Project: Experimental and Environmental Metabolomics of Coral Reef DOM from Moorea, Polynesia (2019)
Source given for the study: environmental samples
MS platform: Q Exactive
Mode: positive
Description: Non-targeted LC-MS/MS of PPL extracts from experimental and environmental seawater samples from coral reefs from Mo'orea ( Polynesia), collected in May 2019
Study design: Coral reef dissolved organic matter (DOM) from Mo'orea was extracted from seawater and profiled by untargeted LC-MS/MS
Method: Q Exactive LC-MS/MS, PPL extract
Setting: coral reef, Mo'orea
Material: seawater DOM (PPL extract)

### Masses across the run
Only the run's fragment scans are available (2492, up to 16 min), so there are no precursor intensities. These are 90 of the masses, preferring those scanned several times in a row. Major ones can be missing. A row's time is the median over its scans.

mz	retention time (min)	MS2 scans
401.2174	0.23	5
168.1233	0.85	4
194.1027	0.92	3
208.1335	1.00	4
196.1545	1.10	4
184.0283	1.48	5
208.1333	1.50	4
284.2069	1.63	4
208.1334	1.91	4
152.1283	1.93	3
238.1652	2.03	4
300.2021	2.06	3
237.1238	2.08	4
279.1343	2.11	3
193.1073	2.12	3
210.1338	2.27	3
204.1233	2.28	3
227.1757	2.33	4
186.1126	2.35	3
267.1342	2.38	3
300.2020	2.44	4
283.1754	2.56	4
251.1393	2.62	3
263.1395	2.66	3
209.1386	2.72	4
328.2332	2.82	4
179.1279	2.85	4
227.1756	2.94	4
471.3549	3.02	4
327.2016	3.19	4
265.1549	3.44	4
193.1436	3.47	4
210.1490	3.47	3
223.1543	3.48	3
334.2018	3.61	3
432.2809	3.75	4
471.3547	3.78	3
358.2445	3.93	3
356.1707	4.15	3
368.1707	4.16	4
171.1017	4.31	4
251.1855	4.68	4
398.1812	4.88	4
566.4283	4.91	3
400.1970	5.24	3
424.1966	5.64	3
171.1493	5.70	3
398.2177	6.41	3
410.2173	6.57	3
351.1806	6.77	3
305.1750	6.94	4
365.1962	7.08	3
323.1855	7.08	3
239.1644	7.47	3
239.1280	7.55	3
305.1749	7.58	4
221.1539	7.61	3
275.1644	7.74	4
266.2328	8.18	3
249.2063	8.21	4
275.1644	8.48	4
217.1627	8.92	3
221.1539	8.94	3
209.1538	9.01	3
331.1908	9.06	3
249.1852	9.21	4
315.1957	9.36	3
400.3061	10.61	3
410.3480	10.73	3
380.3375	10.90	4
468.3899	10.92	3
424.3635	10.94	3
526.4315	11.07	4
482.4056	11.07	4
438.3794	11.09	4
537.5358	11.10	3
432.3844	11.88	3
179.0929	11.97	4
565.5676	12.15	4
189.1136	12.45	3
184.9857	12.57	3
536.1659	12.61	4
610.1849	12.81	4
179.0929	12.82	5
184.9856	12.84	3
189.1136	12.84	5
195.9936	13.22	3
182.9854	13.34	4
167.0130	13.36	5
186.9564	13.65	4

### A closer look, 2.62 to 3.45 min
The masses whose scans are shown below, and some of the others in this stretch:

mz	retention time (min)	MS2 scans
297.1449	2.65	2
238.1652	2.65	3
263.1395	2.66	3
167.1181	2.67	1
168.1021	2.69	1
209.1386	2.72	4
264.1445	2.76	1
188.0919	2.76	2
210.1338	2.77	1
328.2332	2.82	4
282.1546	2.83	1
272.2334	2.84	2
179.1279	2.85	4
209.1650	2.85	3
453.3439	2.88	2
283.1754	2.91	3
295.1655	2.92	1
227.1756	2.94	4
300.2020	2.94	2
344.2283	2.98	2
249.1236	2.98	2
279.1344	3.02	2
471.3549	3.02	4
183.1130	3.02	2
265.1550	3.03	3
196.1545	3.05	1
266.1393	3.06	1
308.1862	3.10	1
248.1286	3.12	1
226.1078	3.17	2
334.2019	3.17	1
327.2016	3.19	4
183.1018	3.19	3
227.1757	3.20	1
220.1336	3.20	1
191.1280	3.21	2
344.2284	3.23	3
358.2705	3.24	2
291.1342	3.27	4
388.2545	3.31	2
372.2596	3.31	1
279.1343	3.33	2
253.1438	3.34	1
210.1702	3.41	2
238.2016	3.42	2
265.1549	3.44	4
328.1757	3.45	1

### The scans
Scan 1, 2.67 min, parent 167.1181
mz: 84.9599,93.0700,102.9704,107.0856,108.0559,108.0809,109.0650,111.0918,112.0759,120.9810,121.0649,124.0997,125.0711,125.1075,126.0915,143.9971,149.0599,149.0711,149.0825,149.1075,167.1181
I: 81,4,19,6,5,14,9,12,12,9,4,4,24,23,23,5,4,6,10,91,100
Likely formula C9H14N2O ([M+H]+, ion C9H15N2O+).
Assigned peaks: m/z 93.0700 C7H9+ loss of C2H6N2O; m/z 107.0856 C8H11+ loss of CH4N2O; m/z 108.0809 C7H10N+ loss of C2H5NO; m/z 109.0650 C7H9O+ loss of C2H6N2; m/z 111.0918 C6H11N2+ loss of C3H4O; m/z 112.0759 C6H10NO+ loss of C3H5N; m/z 121.0649 C8H9O+ loss of CH6N2; m/z 125.0711 C6H9N2O+ loss of C3H6; m/z 125.1075 C7H13N2+ loss of C2H2O; m/z 126.0915 C7H12NO+ loss of C2H3N; m/z 149.1075 C9H13N2+ loss of H2O; m/z 167.1181 C9H15N2O+ precursor

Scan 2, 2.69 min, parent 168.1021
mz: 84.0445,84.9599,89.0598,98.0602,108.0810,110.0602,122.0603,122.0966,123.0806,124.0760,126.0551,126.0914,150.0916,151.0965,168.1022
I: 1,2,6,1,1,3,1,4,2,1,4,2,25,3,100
The ion is C9H14NO2+.
Assigned peaks: m/z 84.0445 C4H6NO+ loss of C5H8O; m/z 98.0602 C5H8NO+ loss of C4H6O; m/z 108.0810 C7H10N+ loss of C2H4O2; m/z 110.0602 C6H8NO+ loss of C3H6O; m/z 122.0603 C7H8NO+ loss of C2H6O; m/z 122.0966 C8H12N+ loss of CH2O2; m/z 123.0806 C8H11O+ loss of CH3NO; m/z 124.0760 C7H10NO+ loss of C2H4O; m/z 126.0551 C6H8NO2+ loss of C3H6; m/z 126.0914 C7H12NO+ loss of C2H2O; m/z 150.0916 C9H12NO+ loss of H2O; m/z 168.1022 C9H14NO2+ precursor

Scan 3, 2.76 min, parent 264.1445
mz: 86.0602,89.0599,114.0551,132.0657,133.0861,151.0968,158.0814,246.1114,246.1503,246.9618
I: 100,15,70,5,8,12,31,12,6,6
Likely formula C11H21NO6 ([M+H]+, ion C11H22NO6+). Likely class: Carboxylic acids and derivatives.
Assigned peaks: m/z 86.0602 C4H8NO+ loss of C7H14O5; m/z 89.0599 C4H9O2+ loss of C7H13NO4; m/z 114.0551 C5H8NO2+ loss of C6H14O4; m/z 132.0657 C5H10NO3+ loss of C6H12O3; m/z 151.0968 C6H15O4+ loss of C5H7NO2; m/z 158.0814 C7H12NO3+ loss of C4H10O3

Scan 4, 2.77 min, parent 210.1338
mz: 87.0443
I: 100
Likely formula C8H16O5 ([M+NH4]+, ion C8H20NO5+).
Structure candidates for C8H16O5 [M+NH4]+, most likely first: 2-[2-(2-hydroxyethoxy)ethoxy]ethyl acetate, CC(=O)OCCOCCOCCO (0.28); none of these (0.72)
Assigned peaks: m/z 87.0443 C4H7O2+

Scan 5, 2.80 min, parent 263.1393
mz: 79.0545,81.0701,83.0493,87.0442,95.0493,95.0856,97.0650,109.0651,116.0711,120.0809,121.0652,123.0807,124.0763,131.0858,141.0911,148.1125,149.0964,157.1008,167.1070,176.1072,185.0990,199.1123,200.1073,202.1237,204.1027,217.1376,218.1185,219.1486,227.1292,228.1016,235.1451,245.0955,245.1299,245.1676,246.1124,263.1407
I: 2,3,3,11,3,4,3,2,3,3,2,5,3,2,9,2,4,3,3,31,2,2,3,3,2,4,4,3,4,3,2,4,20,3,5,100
The ion is C14H19N2O3+.
Assigned peaks: m/z 79.0545 C6H7+ loss of C8H12N2O3; m/z 81.0701 C6H9+ loss of C8H10N2O3; m/z 83.0493 C5H7O+ loss of C9H12N2O2; m/z 87.0442 C4H7O2+ loss of C10H12N2O; m/z 95.0493 C6H7O+ loss of C8H12N2O2; m/z 95.0856 C7H11+ loss of C7H8N2O3; m/z 97.0650 C6H9O+ loss of C8H10N2O2; m/z 109.0651 C7H9O+ loss of C7H10N2O2; m/z 116.0711 C5H10NO2+ loss of C9H9NO; m/z 120.0809 C8H10N+ loss of C6H9NO3; m/z 121.0652 C8H9O+ loss of C6H10N2O2; m/z 123.0807 C8H11O+ loss of C6H8N2O2; m/z 124.0763 C7H10NO+ loss of C7H9NO2; m/z 131.0858 C10H11+ loss of C4H8N2O3; m/z 141.0911 C8H13O2+ loss of C6H6N2O; m/z 148.1125 C10H14N+ loss of C4H5NO3; m/z 149.0964 C10H13O+ loss of C4H6N2O2; m/z 157.1008 C12H13+ loss of C2H6N2O3; m/z 167.1070 C10H15O2+ loss of C4H4N2O; m/z 176.1072 C11H14NO+ loss of C3H5NO2; m/z 200.1073 C13H14NO+ loss of CH5NO2; m/z 202.1237 C13H16NO+ loss of CH3NO2; m/z 204.1027 C12H14NO2+ loss of C2H5NO; m/z 218.1185 C13H16NO2+ loss of CH3NO; m/z 219.1486 C13H19N2O+ loss of CO2; m/z 228.1016 C14H14NO2+ loss of H2O + NH3; m/z 235.1451 C13H19N2O2+ loss of CO; m/z 246.1124 C14H16NO3+ loss of NH3; m/z 263.1407 C14H19N2O3+ precursor

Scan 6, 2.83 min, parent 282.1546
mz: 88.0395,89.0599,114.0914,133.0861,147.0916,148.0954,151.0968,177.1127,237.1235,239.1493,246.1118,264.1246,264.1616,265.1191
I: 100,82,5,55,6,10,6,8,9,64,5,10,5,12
Tentatively NC(=O)OCCOCCOCCOCCOCCO (C11H23NO7, [M+H]+). Likely class: Carboxylic acids and derivatives.
Structure candidates for C11H23NO7 [M+H]+, most likely first: NC(=O)OCCOCCOCCOCCOCCO (0.66); none of these (0.34)
Assigned peaks: m/z 88.0395 C3H6NO2+ loss of C8H18O5; m/z 89.0599 C4H9O2+ loss of C7H15NO5; m/z 114.0914 C6H12NO+ loss of C5H12O6; m/z 151.0968 C6H15O4+ loss of C5H9NO3; m/z 177.1127 C8H17O4+ loss of C3H7NO3; m/z 239.1493 C10H23O6+ loss of HNCO

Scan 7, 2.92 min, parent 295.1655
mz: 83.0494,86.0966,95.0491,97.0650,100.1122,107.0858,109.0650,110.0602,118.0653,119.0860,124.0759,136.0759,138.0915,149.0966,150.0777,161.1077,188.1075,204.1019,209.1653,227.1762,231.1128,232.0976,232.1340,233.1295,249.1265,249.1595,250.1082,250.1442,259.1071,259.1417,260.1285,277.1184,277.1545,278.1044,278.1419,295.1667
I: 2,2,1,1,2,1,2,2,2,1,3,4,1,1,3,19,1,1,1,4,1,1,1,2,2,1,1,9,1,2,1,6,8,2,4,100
The ion is C15H23N2O4+.
Assigned peaks: m/z 83.0494 C5H7O+; m/z 86.0966 C5H12N+; m/z 95.0491 C6H7O+; m/z 97.0650 C6H9O+ loss of C9H14N2O3; m/z 100.1122 C6H14N+ loss of C9H9NO4; m/z 107.0858 C8H11+ loss of C7H12N2O4; m/z 109.0650 C7H9O+ loss of C8H14N2O3; m/z 110.0602 C6H8NO+ loss of C9H15NO3; m/z 118.0653 C8H8N+ loss of C7H15NO4; m/z 119.0860 C9H11+ loss of C6H12N2O4; m/z 124.0759 C7H10NO+ loss of C8H13NO3; m/z 136.0759 C8H10NO+ loss of C7H13NO3; m/z 138.0915 C8H12NO+ loss of C7H11NO3; m/z 149.0966 C10H13O+ loss of C5H10N2O3; m/z 161.1077 C10H13N2+ loss of C5H10O4; m/z 188.1075 C12H14NO+ loss of C3H9NO3; m/z 204.1019 C12H14NO2+ loss of C3H9NO2; m/z 209.1653 C12H21N2O+ loss of C3H2O3; m/z 231.1128 C13H15N2O2+; m/z 232.0976 C13H14NO3+; m/z 232.1340 C14H18NO2+ loss of CH5NO2; m/z 233.1295 C13H17N2O2+ loss of C2H6O2; m/z 249.1595 C14H21N2O2+ loss of CH2O2; m/z 250.1082 C13H16NO4+ loss of C2H7N; m/z 250.1442 C14H20NO3+ loss of CH3NO; m/z 260.1285 C15H18NO3+ loss of H2O + NH3; m/z 277.1545 C15H21N2O3+ loss of H2O; m/z 295.1667 C15H23N2O4+ precursor

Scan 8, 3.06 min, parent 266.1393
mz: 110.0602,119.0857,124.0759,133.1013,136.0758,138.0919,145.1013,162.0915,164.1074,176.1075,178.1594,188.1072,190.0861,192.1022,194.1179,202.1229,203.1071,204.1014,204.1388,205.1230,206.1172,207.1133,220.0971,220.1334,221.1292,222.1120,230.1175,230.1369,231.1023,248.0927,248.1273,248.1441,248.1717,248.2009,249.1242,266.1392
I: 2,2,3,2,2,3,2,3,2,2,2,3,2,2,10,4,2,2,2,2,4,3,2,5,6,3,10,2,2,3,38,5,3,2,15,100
The ion is C14H20NO4+.

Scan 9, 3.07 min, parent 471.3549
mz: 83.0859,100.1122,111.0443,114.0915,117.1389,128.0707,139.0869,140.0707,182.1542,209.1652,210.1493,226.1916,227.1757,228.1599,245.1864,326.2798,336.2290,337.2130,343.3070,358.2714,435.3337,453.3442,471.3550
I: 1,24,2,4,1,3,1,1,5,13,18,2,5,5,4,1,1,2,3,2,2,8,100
[M+H]+ of C24H46N4O5; a weak lead is NCCCCCCNC(=O)CCCCC(=O)NCCCCCCNC(=O)CCCCC(=O)O or something close to it.
Structure candidates for C24H46N4O5 [M+H]+, most likely first: NCCCCCCNC(=O)CCCCC(=O)NCCCCCCNC(=O)CCCCC(=O)O (0.40); none of these (0.60)
Assigned peaks: m/z 83.0859 C6H11+; m/z 100.1122 C6H14N+; m/z 111.0443 C6H7O2+; m/z 114.0915 C6H12NO+; m/z 117.1389 C6H17N2+; m/z 128.0707 C6H10NO2+; m/z 139.0869 C7H11N2O+; m/z 140.0707 C7H10NO2+; m/z 182.1542 C11H20NO+; m/z 209.1652 C12H21N2O+; m/z 210.1493 C12H20NO2+; m/z 226.1916 C12H24N3O+; m/z 227.1757 C12H23N2O2+; m/z 228.1599 C12H22NO3+; m/z 245.1864 C12H25N2O3+; m/z 326.2798 C18H36N3O2+ loss of C6H11NO3; m/z 343.3070 C18H39N4O2+ loss of C6H8O3; m/z 358.2714 C18H36N3O4+ loss of C6H11NO; m/z 435.3337 C24H43N4O3+ loss of 2 H2O; m/z 453.3442 C24H45N4O4+ loss of H2O; m/z 471.3550 C24H47N4O5+ precursor

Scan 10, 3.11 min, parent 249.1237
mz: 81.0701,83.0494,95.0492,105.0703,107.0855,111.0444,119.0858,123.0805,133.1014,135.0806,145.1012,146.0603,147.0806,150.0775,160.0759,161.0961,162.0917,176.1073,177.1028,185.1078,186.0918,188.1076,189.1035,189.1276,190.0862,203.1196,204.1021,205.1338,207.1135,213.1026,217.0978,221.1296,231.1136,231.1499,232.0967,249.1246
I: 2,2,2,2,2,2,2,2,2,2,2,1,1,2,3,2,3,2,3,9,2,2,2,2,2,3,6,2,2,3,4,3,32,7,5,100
The ion is C13H17N2O3+.
Assigned peaks: m/z 81.0701 C6H9+ loss of C7H8N2O3; m/z 83.0494 C5H7O+ loss of C8H10N2O2; m/z 95.0492 C6H7O+ loss of C7H10N2O2; m/z 105.0703 C8H9+ loss of C5H8N2O3; m/z 107.0855 C8H11+ loss of C5H6N2O3; m/z 111.0444 C6H7O2+ loss of C7H10N2O; m/z 119.0858 C9H11+ loss of C4H6N2O3; m/z 123.0805 C8H11O+ loss of C5H6N2O2; m/z 135.0806 C9H11O+ loss of C4H6N2O2; m/z 146.0603 C9H8NO+ loss of C4H9NO2; m/z 147.0806 C10H11O+ loss of C3H6N2O2; m/z 160.0759 C10H10NO+ loss of C3H7NO2; m/z 161.0961 C11H13O+ loss of C2H4N2O2; m/z 162.0917 C10H12NO+ loss of C3H5NO2; m/z 176.1073 C11H14NO+ loss of C2H3NO2; m/z 177.1028 C10H13N2O+ loss of C3H4O2; m/z 185.1078 C12H13N2+ loss of CH2O2 + H2O; m/z 186.0918 C12H12NO+ loss of CH5NO2; m/z 188.1076 C12H14NO+ loss of CH3NO2; m/z 189.1035 C11H13N2O+ loss of C2H4O2; m/z 190.0862 C11H12NO2+ loss of C2H5NO; m/z 204.1021 C12H14NO2+ loss of CH3NO; m/z 205.1338 C12H17N2O+ loss of CO2; m/z 207.1135 C11H15N2O2+ loss of C2H2O; m/z 213.1026 C13H13N2O+ loss of 2 H2O; m/z 217.0978 C12H13N2O2+ loss of CH4O; m/z 221.1296 C12H17N2O2+ loss of CO; m/z 231.1136 C13H15N2O2+ loss of H2O; m/z 232.0967 C13H14NO3+ loss of NH3; m/z 249.1246 C13H17N2O3+ precursor

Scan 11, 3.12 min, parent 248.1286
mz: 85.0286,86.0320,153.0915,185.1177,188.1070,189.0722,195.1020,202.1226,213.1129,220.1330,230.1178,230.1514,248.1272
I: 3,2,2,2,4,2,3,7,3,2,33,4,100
The ion is C14H18NO3+.
Assigned peaks: m/z 85.0286 C4H5O2+ loss of C10H13NO; m/z 153.0915 C9H13O2+ loss of C5H5NO; m/z 188.1070 C12H14NO+ loss of C2H4O2; m/z 195.1020 C11H15O3+ loss of C3H3N; m/z 202.1226 C13H16NO+ loss of CH2O2; m/z 220.1330 C13H18NO2+ loss of CO; m/z 230.1178 C14H16NO2+ loss of H2O; m/z 248.1272 C14H18NO3+ precursor

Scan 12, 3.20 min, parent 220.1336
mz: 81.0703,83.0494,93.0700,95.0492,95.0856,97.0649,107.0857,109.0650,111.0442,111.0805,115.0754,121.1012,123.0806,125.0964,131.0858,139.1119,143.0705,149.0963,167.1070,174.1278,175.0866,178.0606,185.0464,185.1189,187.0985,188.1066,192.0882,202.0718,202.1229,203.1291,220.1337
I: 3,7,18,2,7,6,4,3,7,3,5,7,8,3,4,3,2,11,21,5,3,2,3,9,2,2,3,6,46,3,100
Likely formula C13H17NO2 ([M+H]+, ion C13H18NO2+).
Structure candidates for C13H17NO2 [M+H]+, most likely first: Pethidinic acid, CN1CCC(C(=O)O)(c2ccccc2)CC1 (0.12); none of these (0.88)
Assigned peaks: m/z 81.0703 C6H9+ loss of C7H9NO2; m/z 83.0494 C5H7O+ loss of C8H11NO; m/z 93.0700 C7H9+ loss of C6H9NO2; m/z 95.0492 C6H7O+ loss of C7H11NO; m/z 95.0856 C7H11+ loss of C6H7NO2; m/z 97.0649 C6H9O+ loss of C7H9NO; m/z 107.0857 C8H11+ loss of C5H7NO2; m/z 109.0650 C7H9O+ loss of C6H9NO; m/z 111.0442 C6H7O2+ loss of C7H11N; m/z 111.0805 C7H11O+ loss of C6H7NO; m/z 115.0754 C6H11O2+ loss of C7H7N; m/z 123.0806 C8H11O+ loss of C5H7NO; m/z 125.0964 C8H13O+ loss of C5H5NO; m/z 131.0858 C10H11+ loss of C3H7NO2; m/z 139.1119 C9H15O+ loss of C4H3NO; m/z 149.0963 C10H13O+ loss of C3H5NO; m/z 167.1070 C10H15O2+ loss of C3H3N; m/z 174.1278 C12H16N+ loss of CH2O2; m/z 188.1066 C12H14NO+ loss of CH4O; m/z 202.1229 C13H16NO+ loss of H2O; m/z 220.1337 C13H18NO2+ precursor

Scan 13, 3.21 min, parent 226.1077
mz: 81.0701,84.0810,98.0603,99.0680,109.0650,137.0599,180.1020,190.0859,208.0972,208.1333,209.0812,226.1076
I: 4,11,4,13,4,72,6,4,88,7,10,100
Likely formula C11H15NO4 ([M+H]+, ion C11H16NO4+).
Assigned peaks: m/z 81.0701 C6H9+ loss of C5H7NO4; m/z 84.0810 C5H10N+ loss of C6H6O4; m/z 98.0603 C5H8NO+ loss of C6H8O3; m/z 109.0650 C7H9O+ loss of C4H7NO3; m/z 137.0599 C8H9O2+ loss of C3H7NO2; m/z 180.1020 C10H14NO2+ loss of CH2O2; m/z 190.0859 C11H12NO2+ loss of 2 H2O; m/z 208.0972 C11H14NO3+ loss of H2O; m/z 209.0812 C11H13O4+ loss of NH3; m/z 226.1076 C11H16NO4+ precursor

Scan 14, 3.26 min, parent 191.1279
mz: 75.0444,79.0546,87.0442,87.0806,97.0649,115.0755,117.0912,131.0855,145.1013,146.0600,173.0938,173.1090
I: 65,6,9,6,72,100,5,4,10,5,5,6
Candidate ion formulas, none certain: C9H19O4+, score 0.79. The first would be C9H18O4 as [M+H]+. Assuming C9H19O4+: peaks explained: 117.0912 C6H13O2+, 115.0755 C6H11O2+, 97.0649 C6H9O+, 87.0806 C5H11O+, 87.0442 C4H7O2+, 79.0546 C6H7+, 75.0444 C3H7O2+.

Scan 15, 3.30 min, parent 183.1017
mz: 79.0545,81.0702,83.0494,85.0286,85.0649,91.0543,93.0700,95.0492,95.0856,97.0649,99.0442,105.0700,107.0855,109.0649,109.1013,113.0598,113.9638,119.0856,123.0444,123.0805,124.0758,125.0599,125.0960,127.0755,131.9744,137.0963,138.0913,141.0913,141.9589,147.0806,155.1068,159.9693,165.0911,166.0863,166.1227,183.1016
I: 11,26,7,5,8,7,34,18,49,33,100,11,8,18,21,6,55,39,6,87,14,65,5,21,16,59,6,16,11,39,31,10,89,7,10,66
The ion is C10H15O3+.
Assigned peaks: m/z 79.0545 C6H7+ loss of C4H8O3; m/z 81.0702 C6H9+ loss of C4H6O3; m/z 83.0494 C5H7O+ loss of C5H8O2; m/z 85.0286 C4H5O2+ loss of C6H10O; m/z 85.0649 C5H9O+ loss of C5H6O2; m/z 91.0543 C7H7+ loss of C3H8O3; m/z 93.0700 C7H9+ loss of C3H6O3; m/z 95.0492 C6H7O+ loss of C4H8O2; m/z 95.0856 C7H11+ loss of C3H4O3; m/z 97.0649 C6H9O+ loss of C4H6O2; m/z 99.0442 C5H7O2+ loss of C5H8O; m/z 105.0700 C8H9+ loss of C2H6O3; m/z 107.0855 C8H11+ loss of C2H4O3; m/z 109.0649 C7H9O+ loss of C3H6O2; m/z 109.1013 C8H13+ loss of C2H2O3; m/z 113.0598 C6H9O2+ loss of C4H6O; m/z 119.0856 C9H11+ loss of CH2O2 + H2O; m/z 123.0444 C7H7O2+ loss of C3H8O; m/z 123.0805 C8H11O+ loss of C2H4O2; m/z 125.0599 C7H9O2+ loss of C3H6O; m/z 125.0960 C8H13O+ loss of C2H2O2; m/z 127.0755 C7H11O2+ loss of C3H4O; m/z 137.0963 C9H13O+ loss of CH2O2; m/z 141.0913 C8H13O2+ loss of C2H2O; m/z 147.0806 C10H11O+ loss of 2 H2O; m/z 155.1068 C9H15O2+ loss of CO; m/z 165.0911 C10H13O2+ loss of H2O; m/z 183.1016 C10H15O3+ precursor

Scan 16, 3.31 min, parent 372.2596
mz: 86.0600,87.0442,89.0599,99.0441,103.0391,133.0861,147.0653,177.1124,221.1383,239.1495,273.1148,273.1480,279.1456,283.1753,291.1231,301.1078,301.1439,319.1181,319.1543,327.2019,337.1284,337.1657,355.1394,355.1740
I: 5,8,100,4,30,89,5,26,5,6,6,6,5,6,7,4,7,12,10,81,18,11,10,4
Likely formula C16H34O8 ([M+NH4]+, ion C16H38NO8+). Likely class: Organooxygen compounds.
Structure candidates for C16H34O8 [M+NH4]+, most likely first: CCOCCOCCOCCOCCOCCOCCOCCO (0.20); none of these (0.80)
Assigned peaks: m/z 87.0442 C4H7O2+; m/z 89.0599 C4H9O2+; m/z 99.0441 C5H7O2+; m/z 103.0391 C4H7O3+; m/z 147.0653 C6H11O4+; m/z 177.1124 C8H17O4+; m/z 239.1495 C10H23O6+ loss of C6H15NO2; m/z 283.1753 C12H27O7+ loss of C4H11NO; m/z 327.2019 C14H31O8+ loss of C2H7N

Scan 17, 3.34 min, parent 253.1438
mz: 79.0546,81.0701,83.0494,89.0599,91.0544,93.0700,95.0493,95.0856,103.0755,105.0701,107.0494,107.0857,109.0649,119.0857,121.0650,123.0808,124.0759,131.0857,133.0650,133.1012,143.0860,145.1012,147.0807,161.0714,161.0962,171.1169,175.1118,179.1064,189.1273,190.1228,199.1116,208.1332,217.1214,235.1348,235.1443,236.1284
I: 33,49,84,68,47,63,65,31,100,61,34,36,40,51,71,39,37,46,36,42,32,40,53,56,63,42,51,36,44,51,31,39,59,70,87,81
The ion is C14H21O4+.
Assigned peaks: m/z 79.0546 C6H7+ loss of C8H14O4; m/z 81.0701 C6H9+ loss of C8H12O4; m/z 83.0494 C5H7O+ loss of C9H14O3; m/z 91.0544 C7H7+ loss of C7H14O4; m/z 93.0700 C7H9+ loss of C7H12O4; m/z 95.0493 C6H7O+ loss of C8H14O3; m/z 95.0856 C7H11+ loss of C7H10O4; m/z 103.0755 C5H11O2+ loss of C9H10O2; m/z 105.0701 C8H9+ loss of C6H12O4; m/z 107.0494 C7H7O+ loss of C7H14O3; m/z 107.0857 C8H11+ loss of C6H10O4; m/z 109.0649 C7H9O+ loss of C7H12O3; m/z 119.0857 C9H11+ loss of C5H10O4; m/z 121.0650 C8H9O+ loss of C6H12O3; m/z 123.0808 C8H11O+ loss of C6H10O3; m/z 131.0857 C10H11+ loss of C4H10O4; m/z 133.0650 C9H9O+ loss of C5H12O3; m/z 143.0860 C11H11+; m/z 147.0807 C10H11O+ loss of C4H10O3; m/z 161.0962 C11H13O+ loss of C3H8O3; m/z 171.1169 C13H15+; m/z 175.1118 C12H15O+ loss of C2H6O3; m/z 179.1064 C11H15O2+ loss of C3H6O2; m/z 189.1273 C13H17O+ loss of CH2O2 + H2O; m/z 199.1116 C14H15O+ loss of 3 H2O

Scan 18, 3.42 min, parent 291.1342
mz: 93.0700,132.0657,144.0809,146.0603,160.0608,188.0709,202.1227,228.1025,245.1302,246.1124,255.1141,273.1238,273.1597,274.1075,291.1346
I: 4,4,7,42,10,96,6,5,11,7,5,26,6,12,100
The ion is C15H19N2O4+.
Assigned peaks: m/z 93.0700 C7H9+ loss of C8H10N2O4; m/z 132.0657 C5H10NO3+ loss of C10H9NO; m/z 144.0809 C10H10N+ loss of C5H9NO4; m/z 146.0603 C9H8NO+ loss of C6H11NO3; m/z 160.0608 C6H10NO4+ loss of C9H9N; m/z 188.0709 C11H10NO2+ loss of C4H9NO2; m/z 202.1227 C13H16NO+ loss of C2H3NO3; m/z 228.1025 C14H14NO2+ loss of CH5NO2; m/z 246.1124 C14H16NO3+ loss of CH3NO; m/z 273.1238 C15H17N2O3+ loss of H2O; m/z 274.1075 C15H16NO4+ loss of NH3; m/z 291.1346 C15H19N2O4+ precursor

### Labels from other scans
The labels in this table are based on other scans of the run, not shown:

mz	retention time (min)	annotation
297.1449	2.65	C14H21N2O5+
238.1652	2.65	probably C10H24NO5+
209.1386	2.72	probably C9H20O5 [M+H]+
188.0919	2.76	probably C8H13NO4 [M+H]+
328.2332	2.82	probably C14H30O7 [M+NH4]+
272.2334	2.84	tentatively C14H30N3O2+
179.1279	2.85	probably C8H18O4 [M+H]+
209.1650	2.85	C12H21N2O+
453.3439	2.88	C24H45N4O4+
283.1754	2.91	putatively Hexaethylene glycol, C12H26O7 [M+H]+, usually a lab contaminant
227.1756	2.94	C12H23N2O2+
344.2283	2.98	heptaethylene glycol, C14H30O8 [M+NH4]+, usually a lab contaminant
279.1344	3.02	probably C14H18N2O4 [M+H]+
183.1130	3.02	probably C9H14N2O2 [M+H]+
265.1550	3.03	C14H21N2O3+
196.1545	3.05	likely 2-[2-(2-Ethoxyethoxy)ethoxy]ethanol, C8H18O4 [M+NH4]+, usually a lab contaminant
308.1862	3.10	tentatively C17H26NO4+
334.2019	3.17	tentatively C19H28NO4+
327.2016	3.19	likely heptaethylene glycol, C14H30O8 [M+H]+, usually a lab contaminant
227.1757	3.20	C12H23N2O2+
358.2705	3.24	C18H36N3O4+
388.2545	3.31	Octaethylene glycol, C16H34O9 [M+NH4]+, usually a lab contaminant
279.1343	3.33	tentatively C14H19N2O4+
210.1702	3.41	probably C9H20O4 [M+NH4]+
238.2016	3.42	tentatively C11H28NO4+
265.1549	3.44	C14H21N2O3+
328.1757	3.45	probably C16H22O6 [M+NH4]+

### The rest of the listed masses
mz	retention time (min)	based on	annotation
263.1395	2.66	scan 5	C14H19N2O3+
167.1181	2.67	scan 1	probably C9H14N2O [M+H]+
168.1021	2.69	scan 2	C9H14NO2+
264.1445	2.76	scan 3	probably C11H21NO6 [M+H]+
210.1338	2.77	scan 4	probably C8H16O5 [M+NH4]+
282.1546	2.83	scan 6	tentatively NC(=O)OCCOCCOCCOCCOCCO, C11H23NO7 [M+H]+, usually a lab contaminant
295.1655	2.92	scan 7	C15H23N2O4+
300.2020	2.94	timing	probably [M+NH4]+ of the molecule that gives 283.1754 (putatively Hexaethylene glycol), usually a lab contaminant
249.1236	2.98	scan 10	C13H17N2O3+
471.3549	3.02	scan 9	tentatively NCCCCCCNC(=O)CCCCC(=O)NCCCCCCNC(=O)CCCCC(=O)O or an isomer, C24H46N4O5 [M+H]+, usually a lab contaminant
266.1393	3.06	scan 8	probably C14H20NO4+
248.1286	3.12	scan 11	C14H18NO3+
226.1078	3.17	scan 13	probably C11H15NO4 [M+H]+
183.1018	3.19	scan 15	C10H15O3+
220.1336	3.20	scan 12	probably C13H17NO2 [M+H]+
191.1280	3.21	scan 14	unlabelled
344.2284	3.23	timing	probably [M+NH4]+ of the molecule that gives 327.2016 (likely heptaethylene glycol), usually a lab contaminant
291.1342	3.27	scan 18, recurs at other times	C15H19N2O4+ (perhaps background, or a peak's tail)
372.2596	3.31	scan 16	probably C16H34O8 [M+NH4]+
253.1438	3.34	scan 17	C14H21O4+

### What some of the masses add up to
- At 2.91 min, 2 masses probably come from one molecule, putatively Hexaethylene glycol (C12H26O7), usually a lab contaminant: 283.1754 [M+H]+ and 300.2020 [M+NH4]+.
- At 3.19 min, 2 masses probably come from one molecule, likely heptaethylene glycol (C14H30O8), usually a lab contaminant: 327.2016 [M+H]+ and 344.2284 [M+NH4]+.